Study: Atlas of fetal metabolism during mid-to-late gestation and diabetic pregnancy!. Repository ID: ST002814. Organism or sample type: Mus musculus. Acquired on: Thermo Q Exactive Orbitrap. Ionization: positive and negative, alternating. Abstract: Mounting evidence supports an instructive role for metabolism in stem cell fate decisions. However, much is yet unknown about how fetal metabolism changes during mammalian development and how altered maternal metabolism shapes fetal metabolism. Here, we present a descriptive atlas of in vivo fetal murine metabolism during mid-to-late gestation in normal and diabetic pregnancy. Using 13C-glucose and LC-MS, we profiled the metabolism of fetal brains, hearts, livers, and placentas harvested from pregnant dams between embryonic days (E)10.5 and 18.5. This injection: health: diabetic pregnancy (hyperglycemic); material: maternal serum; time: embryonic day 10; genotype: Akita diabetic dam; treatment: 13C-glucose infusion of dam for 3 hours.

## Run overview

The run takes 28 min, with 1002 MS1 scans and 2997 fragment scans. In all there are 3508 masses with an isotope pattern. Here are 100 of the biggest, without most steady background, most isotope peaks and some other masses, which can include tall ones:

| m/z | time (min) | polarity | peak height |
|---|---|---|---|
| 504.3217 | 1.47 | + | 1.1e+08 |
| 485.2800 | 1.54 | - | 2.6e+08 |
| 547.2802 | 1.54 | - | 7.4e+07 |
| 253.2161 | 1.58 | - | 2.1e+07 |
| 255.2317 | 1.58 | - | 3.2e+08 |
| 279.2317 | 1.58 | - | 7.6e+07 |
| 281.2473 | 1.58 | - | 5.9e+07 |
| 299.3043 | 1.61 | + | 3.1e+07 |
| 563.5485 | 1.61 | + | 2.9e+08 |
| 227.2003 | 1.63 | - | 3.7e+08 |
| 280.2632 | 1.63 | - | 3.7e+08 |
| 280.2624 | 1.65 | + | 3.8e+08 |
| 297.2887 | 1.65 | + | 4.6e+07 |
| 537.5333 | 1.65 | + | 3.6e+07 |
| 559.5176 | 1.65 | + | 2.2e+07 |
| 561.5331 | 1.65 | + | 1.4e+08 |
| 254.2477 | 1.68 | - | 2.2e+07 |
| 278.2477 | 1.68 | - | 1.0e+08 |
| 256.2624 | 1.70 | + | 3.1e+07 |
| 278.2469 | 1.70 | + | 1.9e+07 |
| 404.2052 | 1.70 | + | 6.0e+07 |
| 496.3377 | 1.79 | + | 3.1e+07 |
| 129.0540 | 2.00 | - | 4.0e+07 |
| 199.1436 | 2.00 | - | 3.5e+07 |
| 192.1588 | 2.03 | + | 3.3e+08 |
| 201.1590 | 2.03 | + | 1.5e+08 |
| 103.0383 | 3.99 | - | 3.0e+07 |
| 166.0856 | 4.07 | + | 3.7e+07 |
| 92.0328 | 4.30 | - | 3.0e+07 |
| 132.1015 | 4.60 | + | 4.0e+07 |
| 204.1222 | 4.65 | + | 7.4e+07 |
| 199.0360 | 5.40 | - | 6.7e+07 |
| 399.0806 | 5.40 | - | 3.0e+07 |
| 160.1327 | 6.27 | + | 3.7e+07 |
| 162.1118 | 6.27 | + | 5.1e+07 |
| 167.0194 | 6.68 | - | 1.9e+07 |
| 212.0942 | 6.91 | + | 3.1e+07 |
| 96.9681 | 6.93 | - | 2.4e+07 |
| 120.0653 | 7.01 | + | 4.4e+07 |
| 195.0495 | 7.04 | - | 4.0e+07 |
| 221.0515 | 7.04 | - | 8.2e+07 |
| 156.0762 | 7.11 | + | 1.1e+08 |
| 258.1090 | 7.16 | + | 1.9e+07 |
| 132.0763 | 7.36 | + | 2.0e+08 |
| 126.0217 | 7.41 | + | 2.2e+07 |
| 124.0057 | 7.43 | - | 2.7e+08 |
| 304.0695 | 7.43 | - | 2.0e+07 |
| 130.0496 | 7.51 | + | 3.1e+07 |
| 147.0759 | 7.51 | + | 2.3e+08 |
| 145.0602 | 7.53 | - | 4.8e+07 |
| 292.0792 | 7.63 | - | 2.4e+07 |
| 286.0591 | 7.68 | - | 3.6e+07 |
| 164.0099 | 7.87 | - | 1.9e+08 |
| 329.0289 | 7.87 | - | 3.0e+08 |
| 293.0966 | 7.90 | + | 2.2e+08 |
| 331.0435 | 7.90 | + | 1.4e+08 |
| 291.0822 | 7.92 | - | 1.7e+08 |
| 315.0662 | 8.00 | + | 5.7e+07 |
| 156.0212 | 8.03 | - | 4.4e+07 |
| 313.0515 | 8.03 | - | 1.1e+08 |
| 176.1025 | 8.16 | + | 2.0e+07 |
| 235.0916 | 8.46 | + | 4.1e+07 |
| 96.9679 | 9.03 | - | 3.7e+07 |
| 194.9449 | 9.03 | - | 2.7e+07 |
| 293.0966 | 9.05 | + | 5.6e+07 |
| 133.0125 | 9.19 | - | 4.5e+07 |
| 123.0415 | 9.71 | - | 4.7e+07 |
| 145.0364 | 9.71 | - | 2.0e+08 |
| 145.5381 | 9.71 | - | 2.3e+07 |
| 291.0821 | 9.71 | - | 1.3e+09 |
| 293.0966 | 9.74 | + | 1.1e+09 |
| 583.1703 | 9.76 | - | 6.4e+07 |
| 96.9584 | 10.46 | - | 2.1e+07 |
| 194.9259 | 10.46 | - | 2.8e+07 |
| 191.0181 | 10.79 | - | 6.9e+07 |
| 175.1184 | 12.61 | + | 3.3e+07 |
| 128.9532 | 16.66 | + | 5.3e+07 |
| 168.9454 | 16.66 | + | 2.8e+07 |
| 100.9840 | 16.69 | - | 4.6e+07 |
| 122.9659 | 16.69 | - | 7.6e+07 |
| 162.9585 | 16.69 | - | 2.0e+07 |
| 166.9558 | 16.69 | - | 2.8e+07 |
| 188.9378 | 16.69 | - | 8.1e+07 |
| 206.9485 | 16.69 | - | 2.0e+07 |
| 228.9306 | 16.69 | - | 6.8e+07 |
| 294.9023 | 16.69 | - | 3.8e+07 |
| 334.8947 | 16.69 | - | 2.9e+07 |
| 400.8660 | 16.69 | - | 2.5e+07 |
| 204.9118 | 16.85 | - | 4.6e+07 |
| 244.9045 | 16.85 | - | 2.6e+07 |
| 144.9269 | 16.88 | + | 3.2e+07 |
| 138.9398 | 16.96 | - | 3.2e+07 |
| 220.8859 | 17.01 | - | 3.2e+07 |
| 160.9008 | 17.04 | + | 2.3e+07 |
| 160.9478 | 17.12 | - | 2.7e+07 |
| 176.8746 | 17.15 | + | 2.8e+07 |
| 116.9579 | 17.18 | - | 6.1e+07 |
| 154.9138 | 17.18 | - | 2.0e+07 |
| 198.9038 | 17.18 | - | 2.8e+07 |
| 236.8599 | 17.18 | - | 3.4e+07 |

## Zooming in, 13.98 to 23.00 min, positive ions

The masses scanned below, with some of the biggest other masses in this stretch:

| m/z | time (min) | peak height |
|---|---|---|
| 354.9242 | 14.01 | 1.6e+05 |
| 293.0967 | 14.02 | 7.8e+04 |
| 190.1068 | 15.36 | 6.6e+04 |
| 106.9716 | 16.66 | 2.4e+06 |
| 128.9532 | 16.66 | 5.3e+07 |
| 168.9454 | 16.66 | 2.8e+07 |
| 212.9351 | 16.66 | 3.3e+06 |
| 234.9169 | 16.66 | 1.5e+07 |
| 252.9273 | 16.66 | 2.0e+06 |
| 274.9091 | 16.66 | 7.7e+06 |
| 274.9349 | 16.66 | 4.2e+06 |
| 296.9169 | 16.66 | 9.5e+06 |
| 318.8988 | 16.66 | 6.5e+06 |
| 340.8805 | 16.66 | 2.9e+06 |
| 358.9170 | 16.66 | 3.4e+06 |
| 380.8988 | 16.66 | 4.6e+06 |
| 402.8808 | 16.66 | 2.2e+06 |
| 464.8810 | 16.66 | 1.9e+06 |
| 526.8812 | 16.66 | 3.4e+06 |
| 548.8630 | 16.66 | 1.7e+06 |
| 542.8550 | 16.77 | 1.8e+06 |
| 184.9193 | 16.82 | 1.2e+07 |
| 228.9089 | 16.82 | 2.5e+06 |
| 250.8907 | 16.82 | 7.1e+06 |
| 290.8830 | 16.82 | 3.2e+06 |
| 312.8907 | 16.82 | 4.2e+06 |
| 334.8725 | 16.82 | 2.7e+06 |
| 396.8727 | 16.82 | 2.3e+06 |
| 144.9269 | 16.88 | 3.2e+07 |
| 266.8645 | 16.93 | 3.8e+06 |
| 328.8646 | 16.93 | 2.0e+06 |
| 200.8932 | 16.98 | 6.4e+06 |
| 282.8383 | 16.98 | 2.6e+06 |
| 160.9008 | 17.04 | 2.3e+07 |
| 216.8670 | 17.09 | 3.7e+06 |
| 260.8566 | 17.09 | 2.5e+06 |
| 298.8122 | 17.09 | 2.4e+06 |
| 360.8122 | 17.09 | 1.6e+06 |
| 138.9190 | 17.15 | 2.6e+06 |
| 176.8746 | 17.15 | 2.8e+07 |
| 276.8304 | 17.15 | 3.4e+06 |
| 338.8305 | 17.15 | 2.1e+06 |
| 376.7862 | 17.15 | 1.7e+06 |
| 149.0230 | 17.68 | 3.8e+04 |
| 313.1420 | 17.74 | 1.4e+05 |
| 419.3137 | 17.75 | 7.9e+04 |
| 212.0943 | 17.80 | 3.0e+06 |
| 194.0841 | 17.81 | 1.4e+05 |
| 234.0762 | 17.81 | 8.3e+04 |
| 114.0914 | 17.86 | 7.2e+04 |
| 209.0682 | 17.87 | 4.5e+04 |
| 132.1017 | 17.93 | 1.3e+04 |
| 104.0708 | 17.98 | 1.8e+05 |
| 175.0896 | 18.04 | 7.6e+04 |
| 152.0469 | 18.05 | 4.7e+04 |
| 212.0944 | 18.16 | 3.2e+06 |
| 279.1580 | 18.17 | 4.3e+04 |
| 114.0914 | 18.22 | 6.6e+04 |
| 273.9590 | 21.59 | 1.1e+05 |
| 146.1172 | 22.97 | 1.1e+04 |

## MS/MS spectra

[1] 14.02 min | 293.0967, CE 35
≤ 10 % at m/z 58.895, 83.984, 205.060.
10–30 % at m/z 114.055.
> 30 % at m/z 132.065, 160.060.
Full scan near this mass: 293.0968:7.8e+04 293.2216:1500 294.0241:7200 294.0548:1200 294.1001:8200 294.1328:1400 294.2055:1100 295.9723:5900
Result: Likely EDTA, O=C(O)CN(CCN(CC(=O)O)CC(=O)O)CC(=O)O or a close isomer (C10H16N2O8, [M+H]+). Confidence 0.84.
Ranked candidates for C10H16N2O8 [M+H]+: EDTA, O=C(O)CN(CCN(CC(=O)O)CC(=O)O)CC(=O)O: 47% | not listed: 53%
Peak assignments: 114.055: C5H8NO2+ | 132.065: C5H10NO3+ | 160.060: C6H10NO4+

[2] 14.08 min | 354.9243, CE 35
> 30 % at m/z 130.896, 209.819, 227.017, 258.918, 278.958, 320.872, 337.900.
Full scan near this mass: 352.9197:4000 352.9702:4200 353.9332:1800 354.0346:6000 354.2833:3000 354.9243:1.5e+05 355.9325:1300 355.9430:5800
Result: Likely inorganic or metal-containing ion. Confidence 0.65.

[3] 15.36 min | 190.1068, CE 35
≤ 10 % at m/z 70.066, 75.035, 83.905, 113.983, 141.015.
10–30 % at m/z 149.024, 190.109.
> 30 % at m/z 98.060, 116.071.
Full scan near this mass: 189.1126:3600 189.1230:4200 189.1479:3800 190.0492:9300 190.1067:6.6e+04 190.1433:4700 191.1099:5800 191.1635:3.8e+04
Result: Composition C8H16NO4+; not identified further. Confidence 0.98. Class: Carboxylic acids and derivatives. A better scan would help confirm this.
Peak assignments: 98.060: C5H8NO+ loss of C3H8O3 | 116.071: C5H10NO2+ loss of C3H6O2 | 190.109: precursor

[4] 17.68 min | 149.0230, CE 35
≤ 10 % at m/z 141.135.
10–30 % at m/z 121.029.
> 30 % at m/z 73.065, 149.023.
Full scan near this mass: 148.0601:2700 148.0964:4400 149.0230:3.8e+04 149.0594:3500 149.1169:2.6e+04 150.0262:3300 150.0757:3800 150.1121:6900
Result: Best ion formula, uncertain: C8H5O3+. May be an in-source fragment.

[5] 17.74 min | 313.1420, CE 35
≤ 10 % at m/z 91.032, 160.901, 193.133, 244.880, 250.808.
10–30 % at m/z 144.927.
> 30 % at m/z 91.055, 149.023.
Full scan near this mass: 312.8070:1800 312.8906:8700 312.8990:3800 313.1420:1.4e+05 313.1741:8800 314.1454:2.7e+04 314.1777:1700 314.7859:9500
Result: Likely Benzyl butyl phthalate, CCCCOC(=O)c1ccccc1C(=O)OCc1ccccc1 or a close isomer (C19H20O4, [M+H]+). Confidence 0.86.
Peak assignments: 91.055: C7H7+ | 149.023: C8H5O3+

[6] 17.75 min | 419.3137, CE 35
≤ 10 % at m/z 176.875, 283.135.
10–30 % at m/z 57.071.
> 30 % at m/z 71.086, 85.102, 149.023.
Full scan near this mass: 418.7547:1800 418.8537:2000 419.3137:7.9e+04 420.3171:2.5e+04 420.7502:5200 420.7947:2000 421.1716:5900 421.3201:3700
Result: Ranked ion formulas (unconfirmed): C26H43O4+, score 0.84. Under C26H43O4+: peaks explained: 149.023 C8H5O3+, 85.102 C6H13+, 71.086 C5H11+, 57.071 C4H9+. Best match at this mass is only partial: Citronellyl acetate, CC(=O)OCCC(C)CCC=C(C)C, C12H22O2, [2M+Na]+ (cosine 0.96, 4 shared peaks).

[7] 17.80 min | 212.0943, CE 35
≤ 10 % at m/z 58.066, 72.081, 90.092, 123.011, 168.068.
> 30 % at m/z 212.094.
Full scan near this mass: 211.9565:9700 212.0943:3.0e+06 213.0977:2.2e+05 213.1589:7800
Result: Composition C7H18NO4S+; not identified further. Confidence 1.00.
Peak assignments: 58.066: C3H8N+ | 72.081: C4H10N+ | 90.092: C4H12NO+ | 123.011: C3H7O3S+ loss of C4H11NO | 168.068: C5H14NO3S+ loss of C2H4O | 212.094: precursor

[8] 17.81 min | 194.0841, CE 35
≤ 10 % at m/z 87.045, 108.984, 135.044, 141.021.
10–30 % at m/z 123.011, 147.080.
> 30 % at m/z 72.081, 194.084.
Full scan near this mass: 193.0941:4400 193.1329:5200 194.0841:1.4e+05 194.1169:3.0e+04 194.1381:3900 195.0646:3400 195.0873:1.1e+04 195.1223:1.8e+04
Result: Best ion formula, uncertain: C7H16NO3S+. Confidence 0.77.
Peak assignments: 72.081: C4H10N+ | 87.045: C4H7O2+ | 123.011: C3H7O3S+ loss of C4H9N | 194.084: precursor

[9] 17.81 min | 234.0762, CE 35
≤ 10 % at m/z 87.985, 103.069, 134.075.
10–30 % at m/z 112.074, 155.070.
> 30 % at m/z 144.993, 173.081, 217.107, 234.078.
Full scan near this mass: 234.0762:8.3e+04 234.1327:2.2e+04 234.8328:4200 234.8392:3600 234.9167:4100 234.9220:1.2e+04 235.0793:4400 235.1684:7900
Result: Tentatively C[N+](C)(CCO)CCCS(=O)(=O)[O-] (C7H17NO4S, [M+Na]+). Confidence 0.58. Class: Organic sulfonic acids and derivatives.
Ranked candidates for C7H17NO4S [M+Na]+: C[N+](C)(CCO)CCCS(=O)(=O)[O-]: 58% | not listed: 42%
Peak assignments: 87.985: C2H2NOS+ | 112.074: C4H11NNaO+ | 144.993: C3H6NaO3S+ loss of C4H11NO | 234.078: precursor

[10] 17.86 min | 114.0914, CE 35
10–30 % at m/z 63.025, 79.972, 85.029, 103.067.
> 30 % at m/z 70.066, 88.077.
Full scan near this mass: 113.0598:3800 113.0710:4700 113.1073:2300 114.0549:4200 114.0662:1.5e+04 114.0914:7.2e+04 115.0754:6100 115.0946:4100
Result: Composition C6H12NO+; not identified further. A better scan would help confirm this.

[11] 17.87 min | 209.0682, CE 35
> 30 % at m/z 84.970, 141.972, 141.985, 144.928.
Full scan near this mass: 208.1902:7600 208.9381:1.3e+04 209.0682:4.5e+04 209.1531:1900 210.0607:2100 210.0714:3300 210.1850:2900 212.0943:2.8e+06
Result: Best ion formula, uncertain: C8H14KN2O2+. Another ion of the same compound would help confirm this. Much of the strong signal is not assigned to this ion.

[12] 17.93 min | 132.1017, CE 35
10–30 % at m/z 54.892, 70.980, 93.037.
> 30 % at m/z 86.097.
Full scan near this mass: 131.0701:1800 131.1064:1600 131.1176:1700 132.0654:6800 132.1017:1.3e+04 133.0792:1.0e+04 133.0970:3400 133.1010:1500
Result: Likely formula C6H13NO2 ([M+H]+, ion C6H14NO2+). Confidence 0.77. Class: Carboxylic acids and derivatives.
Ranked candidates for C6H13NO2 [M+H]+: Isoleucine, CCC(C)C(N)C(=O)O: 27% | Leucine, CC(C)CC(N)C(=O)O: 5% | not listed: 68%
Peak assignments: 86.097: C5H12N+ loss of CH2O2

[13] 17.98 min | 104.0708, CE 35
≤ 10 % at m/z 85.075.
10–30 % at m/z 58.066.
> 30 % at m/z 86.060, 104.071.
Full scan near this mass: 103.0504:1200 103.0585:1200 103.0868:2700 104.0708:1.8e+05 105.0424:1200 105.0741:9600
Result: Best ion formula, uncertain: C4H10NO2+. Confidence 0.81.
Ranked candidates for C4H9NO2 [M+H]+: HBA, CC(O)CC(N)=O: 22% | azetidin-1-ylmethanediol, OC(O)N1CCC1: 5% | not listed: 73%
Peak assignments: 58.066: C3H8N+ loss of CH2O2 | 86.060: C4H8NO+ loss of H2O | 104.071: precursor

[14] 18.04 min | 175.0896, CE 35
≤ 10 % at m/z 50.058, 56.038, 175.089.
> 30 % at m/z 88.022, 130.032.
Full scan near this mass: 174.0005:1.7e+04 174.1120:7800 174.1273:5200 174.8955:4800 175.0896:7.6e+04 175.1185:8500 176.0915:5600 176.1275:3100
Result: Tentatively N,N-dimethylmorpholine-4-carbothioamide, CN(C)C(=S)N1CCOCC1 (C7H14N2OS, [M+H]+). A better scan would help confirm this. Confidence 0.55.
Ranked candidates for C7H14N2OS [M+H]+: N,N-dimethylmorpholine-4-carbothioamide, CN(C)C(=S)N1CCOCC1: 55% | not listed: 45%
Peak assignments: 88.022: C3H6NS+ loss of C4H9NO | 130.032: C5H8NOS+ loss of C2H7N | 175.089: precursor

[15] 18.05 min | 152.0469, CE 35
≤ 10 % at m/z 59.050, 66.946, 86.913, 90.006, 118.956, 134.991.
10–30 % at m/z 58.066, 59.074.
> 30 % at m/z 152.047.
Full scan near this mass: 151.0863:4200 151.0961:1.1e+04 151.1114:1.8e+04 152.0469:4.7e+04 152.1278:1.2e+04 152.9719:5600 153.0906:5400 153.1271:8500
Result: Best ion formula, uncertain: C6H11KNO+. Another ion of the same compound would help confirm this.

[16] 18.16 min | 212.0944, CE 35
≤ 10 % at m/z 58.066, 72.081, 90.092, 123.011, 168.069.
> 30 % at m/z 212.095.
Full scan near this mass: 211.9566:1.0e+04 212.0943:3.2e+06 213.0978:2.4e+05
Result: Composition C7H18NO4S+; not identified further. Confidence 1.00.
Peak assignments: 58.066: C3H8N+ | 72.081: C4H10N+ | 90.092: C4H12NO+ | 123.011: C3H7O3S+ loss of C4H11NO | 168.069: C5H14NO3S+ loss of C2H4O | 212.095: precursor

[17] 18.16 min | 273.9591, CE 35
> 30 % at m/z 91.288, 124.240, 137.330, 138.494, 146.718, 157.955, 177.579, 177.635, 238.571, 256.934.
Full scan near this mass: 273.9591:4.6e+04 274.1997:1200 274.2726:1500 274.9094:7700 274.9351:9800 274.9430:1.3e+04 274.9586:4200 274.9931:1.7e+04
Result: Best ion formula, uncertain: C6H5KNO9+. A better scan would help confirm this. Much of the strong signal is not assigned to this ion.

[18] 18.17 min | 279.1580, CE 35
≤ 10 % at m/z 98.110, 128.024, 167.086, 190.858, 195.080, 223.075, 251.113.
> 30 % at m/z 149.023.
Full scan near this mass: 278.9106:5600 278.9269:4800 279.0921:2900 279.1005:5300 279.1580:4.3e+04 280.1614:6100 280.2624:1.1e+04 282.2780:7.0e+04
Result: Likely formula C16H22O4 ([M+H]+, ion C16H23O4+). Confidence 0.70. Class: Benzene and substituted derivatives.
Ranked candidates for C16H22O4 [M+H]+: Diisobutyl phthalate, CC(C)COC(=O)c1ccccc1C(=O)OCC(C)C: 29% | Dibutyl phthalate, CCCCOC(=O)c1ccccc1C(=O)OCCCC: 5% | not listed: 66%
Peak assignments: 149.023: C8H5O3+ | 167.086: C13H11+ | 195.080: C14H11O+

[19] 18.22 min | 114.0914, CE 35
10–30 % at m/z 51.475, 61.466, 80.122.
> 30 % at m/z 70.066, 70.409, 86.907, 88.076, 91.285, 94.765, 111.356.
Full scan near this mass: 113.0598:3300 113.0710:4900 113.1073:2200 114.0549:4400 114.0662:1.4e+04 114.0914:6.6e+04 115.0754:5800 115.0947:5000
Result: Best ion formula, uncertain: C6H12NO+. Much of the strong signal is not assigned to this ion.

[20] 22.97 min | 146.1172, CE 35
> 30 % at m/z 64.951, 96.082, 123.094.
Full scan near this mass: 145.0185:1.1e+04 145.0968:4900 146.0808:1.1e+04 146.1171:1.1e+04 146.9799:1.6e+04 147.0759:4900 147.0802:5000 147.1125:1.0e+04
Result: Best ion formula, uncertain: C7H16NO2+. Much of the strong signal is not assigned to this ion.

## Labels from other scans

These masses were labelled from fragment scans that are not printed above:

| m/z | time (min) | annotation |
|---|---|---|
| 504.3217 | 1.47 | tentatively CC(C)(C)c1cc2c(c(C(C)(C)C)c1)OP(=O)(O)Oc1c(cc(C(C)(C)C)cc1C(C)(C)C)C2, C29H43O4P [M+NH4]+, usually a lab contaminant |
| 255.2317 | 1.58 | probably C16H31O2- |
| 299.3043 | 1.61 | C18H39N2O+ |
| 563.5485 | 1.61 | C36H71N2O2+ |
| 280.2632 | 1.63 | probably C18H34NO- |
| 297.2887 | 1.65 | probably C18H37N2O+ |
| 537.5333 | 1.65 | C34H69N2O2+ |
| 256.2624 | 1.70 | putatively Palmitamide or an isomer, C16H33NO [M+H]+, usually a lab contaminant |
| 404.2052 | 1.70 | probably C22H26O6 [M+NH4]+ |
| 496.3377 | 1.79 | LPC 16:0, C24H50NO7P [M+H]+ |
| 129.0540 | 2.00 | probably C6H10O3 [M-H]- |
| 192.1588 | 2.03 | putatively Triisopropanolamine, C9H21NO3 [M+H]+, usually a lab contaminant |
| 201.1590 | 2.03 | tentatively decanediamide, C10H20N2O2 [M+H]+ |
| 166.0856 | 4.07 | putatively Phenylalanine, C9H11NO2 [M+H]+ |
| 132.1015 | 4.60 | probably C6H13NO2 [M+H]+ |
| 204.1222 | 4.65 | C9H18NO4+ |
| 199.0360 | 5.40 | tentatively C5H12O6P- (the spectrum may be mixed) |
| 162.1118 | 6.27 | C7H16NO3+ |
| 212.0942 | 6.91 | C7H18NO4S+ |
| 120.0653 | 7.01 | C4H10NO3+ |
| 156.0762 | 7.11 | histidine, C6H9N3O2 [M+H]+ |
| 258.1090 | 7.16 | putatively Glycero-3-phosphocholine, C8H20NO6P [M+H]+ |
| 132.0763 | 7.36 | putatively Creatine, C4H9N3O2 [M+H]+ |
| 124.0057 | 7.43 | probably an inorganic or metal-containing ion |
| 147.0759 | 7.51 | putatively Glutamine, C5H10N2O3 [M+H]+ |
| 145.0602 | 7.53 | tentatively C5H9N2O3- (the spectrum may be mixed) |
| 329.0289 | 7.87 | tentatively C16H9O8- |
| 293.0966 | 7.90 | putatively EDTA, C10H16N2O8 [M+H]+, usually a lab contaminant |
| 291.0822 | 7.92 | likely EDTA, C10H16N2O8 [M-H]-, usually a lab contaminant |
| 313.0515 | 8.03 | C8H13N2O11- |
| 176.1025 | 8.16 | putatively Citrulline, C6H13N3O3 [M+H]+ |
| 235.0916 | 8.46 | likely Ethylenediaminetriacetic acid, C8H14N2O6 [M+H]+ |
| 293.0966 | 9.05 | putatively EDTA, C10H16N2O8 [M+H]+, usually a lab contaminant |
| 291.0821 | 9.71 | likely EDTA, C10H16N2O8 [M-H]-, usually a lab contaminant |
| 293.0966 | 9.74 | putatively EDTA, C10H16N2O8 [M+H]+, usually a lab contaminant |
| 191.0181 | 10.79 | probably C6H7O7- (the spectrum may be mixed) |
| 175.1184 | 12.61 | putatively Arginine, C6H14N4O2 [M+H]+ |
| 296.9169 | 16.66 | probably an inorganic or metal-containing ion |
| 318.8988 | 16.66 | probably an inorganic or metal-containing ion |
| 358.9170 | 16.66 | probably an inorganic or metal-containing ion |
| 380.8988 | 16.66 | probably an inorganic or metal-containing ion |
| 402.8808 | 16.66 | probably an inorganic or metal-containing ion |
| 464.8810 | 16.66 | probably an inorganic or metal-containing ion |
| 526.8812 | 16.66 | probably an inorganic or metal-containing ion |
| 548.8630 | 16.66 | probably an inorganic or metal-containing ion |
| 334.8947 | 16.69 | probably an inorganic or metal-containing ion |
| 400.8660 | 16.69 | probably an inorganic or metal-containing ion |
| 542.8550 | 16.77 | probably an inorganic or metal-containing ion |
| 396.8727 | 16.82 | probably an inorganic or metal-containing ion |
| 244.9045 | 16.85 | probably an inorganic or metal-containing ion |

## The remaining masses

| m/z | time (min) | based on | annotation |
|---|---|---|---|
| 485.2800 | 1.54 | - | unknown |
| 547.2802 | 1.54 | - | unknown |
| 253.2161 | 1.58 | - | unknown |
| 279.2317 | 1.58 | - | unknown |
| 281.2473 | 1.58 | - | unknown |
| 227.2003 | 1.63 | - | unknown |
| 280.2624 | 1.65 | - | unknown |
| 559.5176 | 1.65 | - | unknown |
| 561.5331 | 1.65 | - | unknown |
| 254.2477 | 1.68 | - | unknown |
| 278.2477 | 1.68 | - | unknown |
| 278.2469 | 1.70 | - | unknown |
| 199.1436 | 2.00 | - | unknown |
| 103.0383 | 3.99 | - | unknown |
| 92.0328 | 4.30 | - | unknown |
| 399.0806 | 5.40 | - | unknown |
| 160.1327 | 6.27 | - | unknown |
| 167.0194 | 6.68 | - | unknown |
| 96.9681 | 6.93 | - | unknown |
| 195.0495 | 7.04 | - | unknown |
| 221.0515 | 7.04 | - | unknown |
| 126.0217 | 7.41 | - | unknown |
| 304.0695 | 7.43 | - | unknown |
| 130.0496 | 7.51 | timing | probably [M+H-NH3]+ of the molecule that gives 147.0759 (putatively Glutamine) |
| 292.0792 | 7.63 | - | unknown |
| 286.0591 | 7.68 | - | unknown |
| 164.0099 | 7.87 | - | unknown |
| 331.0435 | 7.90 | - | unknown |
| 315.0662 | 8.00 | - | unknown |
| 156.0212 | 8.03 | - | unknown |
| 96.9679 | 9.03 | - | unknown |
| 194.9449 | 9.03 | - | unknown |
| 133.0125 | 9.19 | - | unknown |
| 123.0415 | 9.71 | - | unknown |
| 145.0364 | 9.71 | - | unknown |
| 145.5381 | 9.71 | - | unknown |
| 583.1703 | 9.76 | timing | probably [2M-H]- of the molecule that gives 291.0821 (likely EDTA), usually a lab contaminant |
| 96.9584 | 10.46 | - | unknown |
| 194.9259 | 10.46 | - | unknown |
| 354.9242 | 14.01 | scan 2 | probably an inorganic or metal-containing ion |
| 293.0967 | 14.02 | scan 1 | likely EDTA or an isomer, C10H16N2O8 [M+H]+, usually a lab contaminant |
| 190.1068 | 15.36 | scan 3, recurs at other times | probably C8H16NO4+ (perhaps background, or a peak's tail) |
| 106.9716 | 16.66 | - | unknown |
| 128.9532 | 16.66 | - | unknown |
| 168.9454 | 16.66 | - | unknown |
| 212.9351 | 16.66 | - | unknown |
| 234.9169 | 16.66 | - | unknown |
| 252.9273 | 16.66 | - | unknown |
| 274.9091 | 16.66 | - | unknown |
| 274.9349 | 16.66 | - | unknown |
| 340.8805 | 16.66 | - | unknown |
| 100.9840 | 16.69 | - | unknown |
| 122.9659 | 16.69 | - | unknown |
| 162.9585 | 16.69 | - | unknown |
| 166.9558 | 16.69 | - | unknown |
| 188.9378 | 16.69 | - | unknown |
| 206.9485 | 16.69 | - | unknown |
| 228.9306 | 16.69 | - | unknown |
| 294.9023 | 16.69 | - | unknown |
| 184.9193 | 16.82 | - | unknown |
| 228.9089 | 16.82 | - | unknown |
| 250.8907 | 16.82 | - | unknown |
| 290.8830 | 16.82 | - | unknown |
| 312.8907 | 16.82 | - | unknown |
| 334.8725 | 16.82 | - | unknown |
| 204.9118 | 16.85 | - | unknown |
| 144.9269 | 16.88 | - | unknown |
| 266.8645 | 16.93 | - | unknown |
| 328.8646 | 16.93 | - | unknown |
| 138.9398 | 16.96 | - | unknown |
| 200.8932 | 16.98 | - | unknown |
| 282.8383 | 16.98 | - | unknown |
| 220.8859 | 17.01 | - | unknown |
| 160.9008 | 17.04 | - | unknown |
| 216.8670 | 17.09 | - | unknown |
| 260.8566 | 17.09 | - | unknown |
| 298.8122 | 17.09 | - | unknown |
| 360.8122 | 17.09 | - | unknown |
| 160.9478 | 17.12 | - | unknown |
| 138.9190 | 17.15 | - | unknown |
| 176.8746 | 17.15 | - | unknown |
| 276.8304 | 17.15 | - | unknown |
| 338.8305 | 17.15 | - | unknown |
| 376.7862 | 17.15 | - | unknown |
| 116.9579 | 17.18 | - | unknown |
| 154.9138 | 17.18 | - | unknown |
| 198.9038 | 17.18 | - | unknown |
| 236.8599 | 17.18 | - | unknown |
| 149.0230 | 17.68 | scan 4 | tentatively C8H5O3+ |
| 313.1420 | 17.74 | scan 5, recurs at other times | likely Benzyl butyl phthalate or an isomer, C19H20O4 [M+H]+, usually a lab contaminant (perhaps background, or a peak's tail) |
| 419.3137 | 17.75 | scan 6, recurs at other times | unknown (perhaps background, or a peak's tail) |
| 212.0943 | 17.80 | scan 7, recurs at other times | C7H18NO4S+ (perhaps background, or a peak's tail) |
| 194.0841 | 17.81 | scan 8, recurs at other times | tentatively C7H16NO3S+ (perhaps background, or a peak's tail) |
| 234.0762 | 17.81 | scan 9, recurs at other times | tentatively C[N+](C)(CCO)CCCS(=O)(=O)[O-], C7H17NO4S [M+Na]+, usually a lab contaminant (perhaps background, or a peak's tail) |
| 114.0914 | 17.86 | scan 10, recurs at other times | probably C6H12NO+ (perhaps background, or a peak's tail) |
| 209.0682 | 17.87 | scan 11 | tentatively C8H14KN2O2+ (the spectrum may be mixed) |
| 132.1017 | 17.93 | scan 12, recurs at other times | probably C6H13NO2 [M+H]+ (perhaps background, or a peak's tail) |
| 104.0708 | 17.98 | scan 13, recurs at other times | tentatively C4H10NO2+ (perhaps background, or a peak's tail) |
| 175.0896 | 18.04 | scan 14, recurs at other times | tentatively N,N-dimethylmorpholine-4-carbothioamide, C7H14N2OS [M+H]+ (perhaps background, or a peak's tail) |
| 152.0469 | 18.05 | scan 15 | tentatively C6H11KNO+ |
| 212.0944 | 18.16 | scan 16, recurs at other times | C7H18NO4S+ (perhaps background, or a peak's tail) |
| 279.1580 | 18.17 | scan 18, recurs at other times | probably C16H22O4 [M+H]+ (perhaps background, or a peak's tail) |
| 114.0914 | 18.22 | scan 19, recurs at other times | tentatively C6H12NO+ (the spectrum may be mixed) (perhaps background, or a peak's tail) |
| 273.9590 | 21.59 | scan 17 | tentatively C6H5KNO9+ (the spectrum may be mixed) |
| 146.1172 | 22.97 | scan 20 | tentatively C7H16NO2+ (the spectrum may be mixed) |

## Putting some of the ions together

- At 7.51 min, 2 masses probably come from one molecule, putatively Glutamine (C5H10N2O3): 147.0759 [M+H]+ and 130.0496 [M+H-NH3]+.
- At 9.71 min, 2 masses probably come from one molecule, likely EDTA (C10H16N2O8), usually a lab contaminant: 291.0821 [M-H]- and 583.1703 [2M-H]-.